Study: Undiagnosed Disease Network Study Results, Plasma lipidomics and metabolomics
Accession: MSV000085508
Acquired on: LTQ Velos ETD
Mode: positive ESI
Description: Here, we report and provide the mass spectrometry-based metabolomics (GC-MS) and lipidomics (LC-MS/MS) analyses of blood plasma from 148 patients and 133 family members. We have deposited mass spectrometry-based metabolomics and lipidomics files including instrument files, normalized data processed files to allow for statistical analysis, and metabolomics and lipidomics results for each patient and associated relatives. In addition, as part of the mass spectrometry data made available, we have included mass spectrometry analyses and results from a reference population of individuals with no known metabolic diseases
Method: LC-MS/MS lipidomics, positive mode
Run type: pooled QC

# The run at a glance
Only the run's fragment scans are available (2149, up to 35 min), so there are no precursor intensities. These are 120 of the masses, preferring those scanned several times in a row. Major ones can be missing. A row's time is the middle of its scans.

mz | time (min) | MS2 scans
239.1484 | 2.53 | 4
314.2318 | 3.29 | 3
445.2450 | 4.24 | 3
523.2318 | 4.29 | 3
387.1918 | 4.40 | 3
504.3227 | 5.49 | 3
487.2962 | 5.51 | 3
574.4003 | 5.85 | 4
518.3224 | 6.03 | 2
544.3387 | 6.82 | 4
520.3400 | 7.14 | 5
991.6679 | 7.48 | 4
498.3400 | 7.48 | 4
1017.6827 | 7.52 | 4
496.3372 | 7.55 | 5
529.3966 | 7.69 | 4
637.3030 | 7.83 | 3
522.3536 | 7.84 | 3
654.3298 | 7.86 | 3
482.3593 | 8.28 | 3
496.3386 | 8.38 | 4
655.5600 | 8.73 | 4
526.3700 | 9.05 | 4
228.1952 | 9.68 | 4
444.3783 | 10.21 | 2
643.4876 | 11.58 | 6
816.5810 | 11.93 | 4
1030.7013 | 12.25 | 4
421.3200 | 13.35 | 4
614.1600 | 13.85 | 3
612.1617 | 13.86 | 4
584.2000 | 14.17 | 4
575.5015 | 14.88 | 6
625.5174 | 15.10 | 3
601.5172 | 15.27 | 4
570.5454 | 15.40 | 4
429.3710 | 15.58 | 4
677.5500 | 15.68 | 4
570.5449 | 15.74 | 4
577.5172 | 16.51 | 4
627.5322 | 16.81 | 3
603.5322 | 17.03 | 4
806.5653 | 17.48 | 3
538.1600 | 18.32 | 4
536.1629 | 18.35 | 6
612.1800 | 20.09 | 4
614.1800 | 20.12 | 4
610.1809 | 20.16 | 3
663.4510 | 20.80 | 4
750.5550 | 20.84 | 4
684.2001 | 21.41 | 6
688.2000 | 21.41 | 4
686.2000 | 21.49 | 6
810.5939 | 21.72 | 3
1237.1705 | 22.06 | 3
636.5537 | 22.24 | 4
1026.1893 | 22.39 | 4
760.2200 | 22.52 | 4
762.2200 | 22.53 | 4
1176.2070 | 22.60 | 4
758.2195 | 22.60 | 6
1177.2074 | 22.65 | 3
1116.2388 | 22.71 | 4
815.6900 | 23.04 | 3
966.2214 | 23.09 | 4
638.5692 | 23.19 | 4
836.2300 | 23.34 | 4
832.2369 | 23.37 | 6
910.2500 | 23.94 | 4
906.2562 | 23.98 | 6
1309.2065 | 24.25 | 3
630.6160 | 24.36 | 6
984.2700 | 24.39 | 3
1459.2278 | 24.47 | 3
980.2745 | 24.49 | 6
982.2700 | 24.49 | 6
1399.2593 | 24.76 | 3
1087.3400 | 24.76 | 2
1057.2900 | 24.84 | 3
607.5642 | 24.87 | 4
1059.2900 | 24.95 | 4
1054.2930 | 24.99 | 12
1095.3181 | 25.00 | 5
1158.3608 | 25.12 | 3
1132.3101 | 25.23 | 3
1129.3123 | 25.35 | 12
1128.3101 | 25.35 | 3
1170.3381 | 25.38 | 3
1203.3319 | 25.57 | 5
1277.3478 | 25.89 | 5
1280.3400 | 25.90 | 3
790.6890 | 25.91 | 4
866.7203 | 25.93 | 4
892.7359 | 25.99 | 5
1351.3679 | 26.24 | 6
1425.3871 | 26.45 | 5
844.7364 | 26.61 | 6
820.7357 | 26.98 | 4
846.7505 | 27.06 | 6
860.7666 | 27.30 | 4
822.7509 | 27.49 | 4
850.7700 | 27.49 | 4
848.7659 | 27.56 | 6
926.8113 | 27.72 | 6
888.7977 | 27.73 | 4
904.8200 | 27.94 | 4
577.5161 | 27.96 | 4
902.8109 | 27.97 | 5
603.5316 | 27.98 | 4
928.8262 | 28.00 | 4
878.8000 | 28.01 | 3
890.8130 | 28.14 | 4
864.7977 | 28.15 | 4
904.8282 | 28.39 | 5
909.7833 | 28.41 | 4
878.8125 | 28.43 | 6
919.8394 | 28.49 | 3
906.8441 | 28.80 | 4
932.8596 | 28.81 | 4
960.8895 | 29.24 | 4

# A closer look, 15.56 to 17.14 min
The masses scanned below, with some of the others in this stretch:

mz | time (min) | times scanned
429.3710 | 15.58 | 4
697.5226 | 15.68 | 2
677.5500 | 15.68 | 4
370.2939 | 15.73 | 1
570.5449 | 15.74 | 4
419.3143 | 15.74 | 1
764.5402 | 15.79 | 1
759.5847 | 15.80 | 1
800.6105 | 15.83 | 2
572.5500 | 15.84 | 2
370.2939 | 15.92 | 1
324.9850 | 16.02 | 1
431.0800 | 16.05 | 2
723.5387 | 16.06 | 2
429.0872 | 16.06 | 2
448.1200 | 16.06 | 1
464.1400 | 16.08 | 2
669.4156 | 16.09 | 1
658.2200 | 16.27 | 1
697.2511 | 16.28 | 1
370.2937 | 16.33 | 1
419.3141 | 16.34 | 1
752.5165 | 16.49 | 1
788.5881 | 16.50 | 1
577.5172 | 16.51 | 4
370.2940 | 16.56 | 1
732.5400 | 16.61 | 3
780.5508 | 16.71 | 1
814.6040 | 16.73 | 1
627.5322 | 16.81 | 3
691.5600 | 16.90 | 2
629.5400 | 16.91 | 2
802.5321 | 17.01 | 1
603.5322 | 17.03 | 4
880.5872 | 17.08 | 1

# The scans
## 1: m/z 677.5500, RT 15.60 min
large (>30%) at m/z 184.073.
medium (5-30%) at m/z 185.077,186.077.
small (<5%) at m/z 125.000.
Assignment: Reads as inorganic or metal-containing ion. A better scan would help confirm this.

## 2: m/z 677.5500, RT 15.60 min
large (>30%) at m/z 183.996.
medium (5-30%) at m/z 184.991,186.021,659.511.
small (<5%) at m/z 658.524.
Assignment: Reads as inorganic or metal-containing ion. A better scan would help confirm this.

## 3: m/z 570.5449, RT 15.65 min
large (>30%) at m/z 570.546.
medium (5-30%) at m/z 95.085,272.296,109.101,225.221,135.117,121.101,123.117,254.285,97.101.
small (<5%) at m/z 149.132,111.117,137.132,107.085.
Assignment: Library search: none. No confident formula. By mass alone: 149.132 C11H17+, 137.132 C10H17+, 135.117 C10H15+, 123.117 C9H15+, 121.101 C9H13+, 111.117 C8H15+, 109.101 C8H13+, 107.085 C8H11+, 97.101 C7H13+, 95.085 C7H11+.

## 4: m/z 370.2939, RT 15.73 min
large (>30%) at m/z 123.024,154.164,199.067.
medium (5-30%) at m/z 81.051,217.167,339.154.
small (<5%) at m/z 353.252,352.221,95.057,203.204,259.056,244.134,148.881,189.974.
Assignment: Best ion formula, uncertain: C21H40NO4+. A better scan would help confirm this.

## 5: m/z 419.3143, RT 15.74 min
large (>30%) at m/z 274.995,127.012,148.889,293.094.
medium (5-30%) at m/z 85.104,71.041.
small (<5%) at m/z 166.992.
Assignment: Best ion formula, uncertain: C26H43O4+. A better scan would help confirm this. Some main peaks are unassigned, so the spectrum may be mixed.

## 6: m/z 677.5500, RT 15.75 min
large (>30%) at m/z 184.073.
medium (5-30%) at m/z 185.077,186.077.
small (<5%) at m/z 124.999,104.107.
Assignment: Reads as inorganic or metal-containing ion. A better scan would help confirm this.

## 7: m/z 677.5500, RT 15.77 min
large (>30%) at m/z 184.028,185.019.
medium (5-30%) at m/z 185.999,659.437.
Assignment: Reads as inorganic or metal-containing ion. A better scan would help confirm this.

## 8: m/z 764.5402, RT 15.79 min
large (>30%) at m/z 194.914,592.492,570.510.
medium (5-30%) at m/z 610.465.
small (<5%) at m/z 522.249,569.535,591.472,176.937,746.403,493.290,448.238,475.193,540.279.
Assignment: Best ion formula, uncertain: C40H79NO10P+. A better scan would help confirm this.
Peaks:
  570.510 = C34H68NO5+ (C6H11O5P lost)
  592.492 = C36H66NO5+
  610.465 = C35H64NO7+

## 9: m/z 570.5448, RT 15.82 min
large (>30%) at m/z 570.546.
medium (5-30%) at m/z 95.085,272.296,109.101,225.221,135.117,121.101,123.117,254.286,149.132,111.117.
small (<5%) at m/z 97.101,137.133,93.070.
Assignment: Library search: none. No confident formula. By mass alone: 149.132 C11H17+, 137.133 C10H17+, 135.117 C10H15+, 123.117 C9H15+, 121.101 C9H13+, 111.117 C8H15+, 109.101 C8H13+, 97.101 C7H13+, 95.085 C7H11+, 93.070 C7H9+.

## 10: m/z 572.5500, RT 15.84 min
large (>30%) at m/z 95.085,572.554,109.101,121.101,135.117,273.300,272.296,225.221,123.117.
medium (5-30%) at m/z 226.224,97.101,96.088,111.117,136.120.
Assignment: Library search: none. No confident formula. By mass alone: 135.117 C10H15+, 123.117 C9H15+, 121.101 C9H13+, 111.117 C8H15+, 109.101 C8H13+, 97.101 C7H13+, 95.085 C7H11+.

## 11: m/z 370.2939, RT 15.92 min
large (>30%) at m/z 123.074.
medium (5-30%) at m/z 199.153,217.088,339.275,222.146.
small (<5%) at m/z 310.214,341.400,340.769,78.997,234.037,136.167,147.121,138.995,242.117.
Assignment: Best ion formula, uncertain: C21H40NO4+. A better scan would help confirm this. Some main peaks are unassigned, so the spectrum may be mixed.

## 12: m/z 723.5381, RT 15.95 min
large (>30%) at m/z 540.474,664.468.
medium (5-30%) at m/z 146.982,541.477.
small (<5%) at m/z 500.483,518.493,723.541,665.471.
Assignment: Tentatively the lipid SM 34:2;O2 (C39H77N2O6P, [M+Na]+).
Peaks:
  146.982 = C2H5NaO4P+
  664.468 = C36H68NNaO6P+ (C3H9N lost)
  723.541 = C39H77N2NaO6P+ (precursor)

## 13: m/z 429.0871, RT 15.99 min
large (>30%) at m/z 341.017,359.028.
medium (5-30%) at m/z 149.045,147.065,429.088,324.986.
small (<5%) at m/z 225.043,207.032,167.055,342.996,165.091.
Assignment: Reads as siloxane background ion.

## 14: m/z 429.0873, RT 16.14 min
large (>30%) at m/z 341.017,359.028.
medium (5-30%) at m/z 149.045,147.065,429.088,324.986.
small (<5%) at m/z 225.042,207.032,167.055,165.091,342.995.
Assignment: Reads as siloxane background ion.

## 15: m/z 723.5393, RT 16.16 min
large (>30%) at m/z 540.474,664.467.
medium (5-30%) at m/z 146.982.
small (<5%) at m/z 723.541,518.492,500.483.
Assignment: Tentatively the lipid SM 34:2;O2 (C39H77N2O6P, [M+Na]+).
Peaks:
  146.982 = C2H5NaO4P+
  664.467 = C36H68NNaO6P+ (C3H9N lost)
  723.541 = C39H77N2NaO6P+ (precursor)

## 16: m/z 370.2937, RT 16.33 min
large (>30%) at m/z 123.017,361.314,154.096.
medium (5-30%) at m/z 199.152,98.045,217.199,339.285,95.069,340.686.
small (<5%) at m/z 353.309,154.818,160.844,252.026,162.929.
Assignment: Ion formula C21H40NO4+; adduct and structure open. A better scan would help confirm this. Some main peaks are unassigned, so the spectrum may be mixed.

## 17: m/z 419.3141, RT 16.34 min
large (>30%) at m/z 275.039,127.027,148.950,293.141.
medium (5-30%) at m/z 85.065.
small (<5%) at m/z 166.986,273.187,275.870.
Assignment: Ion formula C26H43O4+; adduct and structure open. A better scan would help confirm this. Some main peaks are unassigned, so the spectrum may be mixed.

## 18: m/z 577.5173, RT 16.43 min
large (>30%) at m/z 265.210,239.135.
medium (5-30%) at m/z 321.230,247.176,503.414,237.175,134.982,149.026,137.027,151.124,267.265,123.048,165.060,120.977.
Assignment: Ion formula C37H69O4+; adduct and structure open. A better scan would help confirm this. Some main peaks are unassigned, so the spectrum may be mixed.

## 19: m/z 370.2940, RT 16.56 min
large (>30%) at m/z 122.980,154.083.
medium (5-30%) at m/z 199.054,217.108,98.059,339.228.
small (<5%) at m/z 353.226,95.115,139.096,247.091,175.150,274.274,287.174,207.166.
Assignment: Best ion formula, uncertain: C21H40NO4+. A better scan would help confirm this. Some main peaks are unassigned, so the spectrum may be mixed.

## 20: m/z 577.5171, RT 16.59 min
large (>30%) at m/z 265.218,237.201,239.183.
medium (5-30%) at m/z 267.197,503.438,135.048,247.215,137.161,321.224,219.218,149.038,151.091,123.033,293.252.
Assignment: Ion formula C37H69O4+; adduct and structure open. A better scan would help confirm this.

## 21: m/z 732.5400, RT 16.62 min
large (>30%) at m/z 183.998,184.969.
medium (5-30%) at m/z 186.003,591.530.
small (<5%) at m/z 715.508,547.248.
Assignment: Best ion formula, uncertain: C40H77NO8P+. The selected precursor is its M+2 isotope peak.

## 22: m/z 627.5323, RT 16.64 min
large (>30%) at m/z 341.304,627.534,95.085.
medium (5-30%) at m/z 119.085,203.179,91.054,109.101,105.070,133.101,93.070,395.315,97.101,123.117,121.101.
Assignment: Best ion formula, uncertain: C41H71O4+.
Peaks:
  91.054 = C7H7+
  93.070 = C7H9+
  95.085 = C7H11+
  97.101 = C7H13+
  105.070 = C8H9+
  109.101 = C8H13+
  119.085 = C9H11+
  121.101 = C9H13+
  123.117 = C9H15+
  133.101 = C10H13+
  203.179 = C15H23+
  341.304 = C21H41O3+
  395.315 = C24H43O4+
  627.534 = C41H71O4+ (precursor)

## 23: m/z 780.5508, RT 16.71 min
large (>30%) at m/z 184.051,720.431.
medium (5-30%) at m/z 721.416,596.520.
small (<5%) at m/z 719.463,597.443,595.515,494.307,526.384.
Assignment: Probably PC 36:5, C44H78NO8P, as [M+H]+.

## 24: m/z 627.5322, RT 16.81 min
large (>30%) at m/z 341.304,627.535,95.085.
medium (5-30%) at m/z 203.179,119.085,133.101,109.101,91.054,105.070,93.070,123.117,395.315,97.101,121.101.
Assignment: Best ion formula, uncertain: C41H71O4+.
Peaks:
  91.054 = C7H7+
  93.070 = C7H9+
  95.085 = C7H11+
  97.101 = C7H13+
  105.070 = C8H9+
  109.101 = C8H13+
  119.085 = C9H11+
  121.101 = C9H13+
  123.117 = C9H15+
  133.101 = C10H13+
  203.179 = C15H23+
  341.304 = C21H41O3+
  395.315 = C24H43O4+
  627.535 = C41H71O4+ (precursor)

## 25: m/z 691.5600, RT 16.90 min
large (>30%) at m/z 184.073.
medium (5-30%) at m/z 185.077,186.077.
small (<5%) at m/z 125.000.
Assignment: Reads as inorganic or metal-containing ion. A better scan would help confirm this.

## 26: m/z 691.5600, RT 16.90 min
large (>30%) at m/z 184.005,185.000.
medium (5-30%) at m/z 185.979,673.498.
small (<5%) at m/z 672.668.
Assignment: Reads as inorganic or metal-containing ion. A better scan would help confirm this.

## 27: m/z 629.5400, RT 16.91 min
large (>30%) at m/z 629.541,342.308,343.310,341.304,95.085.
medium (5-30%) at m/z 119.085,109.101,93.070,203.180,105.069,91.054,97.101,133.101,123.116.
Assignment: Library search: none. No confident formula. By mass alone: 133.101 C10H13+, 123.116 C9H15+, 119.085 C9H11+, 109.101 C8H13+, 105.069 C8H9+, 97.101 C7H13+, 95.085 C7H11+, 93.070 C7H9+, 91.054 C7H7+.

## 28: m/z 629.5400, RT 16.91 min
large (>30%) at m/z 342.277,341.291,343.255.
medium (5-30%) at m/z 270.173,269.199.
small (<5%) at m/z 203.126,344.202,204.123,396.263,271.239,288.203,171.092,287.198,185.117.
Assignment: Best ion formula, uncertain: C41H71O4+. The selected precursor is its M+2 isotope peak.

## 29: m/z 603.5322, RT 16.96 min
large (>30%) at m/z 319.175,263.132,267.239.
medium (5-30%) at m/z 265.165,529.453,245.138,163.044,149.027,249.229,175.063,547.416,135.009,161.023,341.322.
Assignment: Ion formula C39H71O4+; adduct and structure open. A better scan would help confirm this. Some main peaks are unassigned, so the spectrum may be mixed.

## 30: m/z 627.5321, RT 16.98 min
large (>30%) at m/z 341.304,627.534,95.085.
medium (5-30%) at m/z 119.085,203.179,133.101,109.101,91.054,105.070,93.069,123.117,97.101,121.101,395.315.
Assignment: Best ion formula, uncertain: C41H71O4+.
Peaks:
  91.054 = C7H7+
  93.069 = C7H9+
  95.085 = C7H11+
  97.101 = C7H13+
  105.070 = C8H9+
  109.101 = C8H13+
  119.085 = C9H11+
  121.101 = C9H13+
  123.117 = C9H15+
  133.101 = C10H13+
  203.179 = C15H23+
  341.304 = C21H41O3+
  395.315 = C24H43O4+
  627.534 = C41H71O4+ (precursor)

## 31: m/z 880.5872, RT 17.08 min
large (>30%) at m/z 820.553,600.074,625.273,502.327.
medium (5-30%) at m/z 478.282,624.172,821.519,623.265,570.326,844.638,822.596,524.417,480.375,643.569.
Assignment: Best ion formula, uncertain: C45H87NO13P+. A better scan would help confirm this.

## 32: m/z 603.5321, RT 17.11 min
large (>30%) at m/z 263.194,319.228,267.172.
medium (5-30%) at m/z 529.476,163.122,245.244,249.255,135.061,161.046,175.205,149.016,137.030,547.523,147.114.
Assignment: Best ion formula, uncertain: C39H71O4+.

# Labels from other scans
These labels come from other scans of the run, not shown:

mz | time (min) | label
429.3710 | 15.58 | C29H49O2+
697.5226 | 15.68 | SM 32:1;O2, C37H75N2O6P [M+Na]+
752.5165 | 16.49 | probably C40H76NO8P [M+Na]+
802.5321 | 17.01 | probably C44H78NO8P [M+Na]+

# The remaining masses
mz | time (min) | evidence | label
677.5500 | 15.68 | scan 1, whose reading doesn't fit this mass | unknown
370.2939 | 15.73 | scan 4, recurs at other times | tentatively C21H40NO4+ (perhaps background, or a peak's tail)
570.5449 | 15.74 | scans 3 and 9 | unknown
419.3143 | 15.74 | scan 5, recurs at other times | tentatively C26H43O4+ (the spectrum may be mixed) (perhaps background, or a peak's tail)
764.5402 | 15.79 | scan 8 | tentatively C40H79NO10P+
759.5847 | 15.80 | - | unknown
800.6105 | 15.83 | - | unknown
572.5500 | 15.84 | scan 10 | unknown
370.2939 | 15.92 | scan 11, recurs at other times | tentatively C21H40NO4+ (the spectrum may be mixed) (perhaps background, or a peak's tail)
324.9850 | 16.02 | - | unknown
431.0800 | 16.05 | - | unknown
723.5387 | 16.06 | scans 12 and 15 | tentatively SM 34:2;O2, C39H77N2O6P [M+Na]+
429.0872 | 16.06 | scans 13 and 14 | probably a siloxane background ion
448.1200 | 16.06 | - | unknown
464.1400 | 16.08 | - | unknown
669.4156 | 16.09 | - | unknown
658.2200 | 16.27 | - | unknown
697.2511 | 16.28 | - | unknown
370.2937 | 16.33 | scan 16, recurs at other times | probably C21H40NO4+ (the spectrum may be mixed) (perhaps background, or a peak's tail)
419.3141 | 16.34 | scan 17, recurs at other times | probably C26H43O4+ (the spectrum may be mixed) (perhaps background, or a peak's tail)
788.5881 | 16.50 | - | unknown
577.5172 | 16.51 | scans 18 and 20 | probably C37H69O4+ (the spectrum may be mixed)
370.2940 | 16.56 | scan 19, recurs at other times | tentatively C21H40NO4+ (the spectrum may be mixed) (perhaps background, or a peak's tail)
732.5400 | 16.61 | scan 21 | perhaps an isotope peak of C40H77NO8P+
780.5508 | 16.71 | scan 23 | likely PC 36:5, C44H78NO8P [M+H]+
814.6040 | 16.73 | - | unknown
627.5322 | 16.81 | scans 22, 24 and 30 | tentatively C41H71O4+
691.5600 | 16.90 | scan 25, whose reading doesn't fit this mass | unknown
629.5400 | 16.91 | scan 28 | perhaps an isotope peak of C41H71O4+
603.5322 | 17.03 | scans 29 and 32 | probably C39H71O4+ (the spectrum may be mixed)
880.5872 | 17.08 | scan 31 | tentatively C45H87NO13P+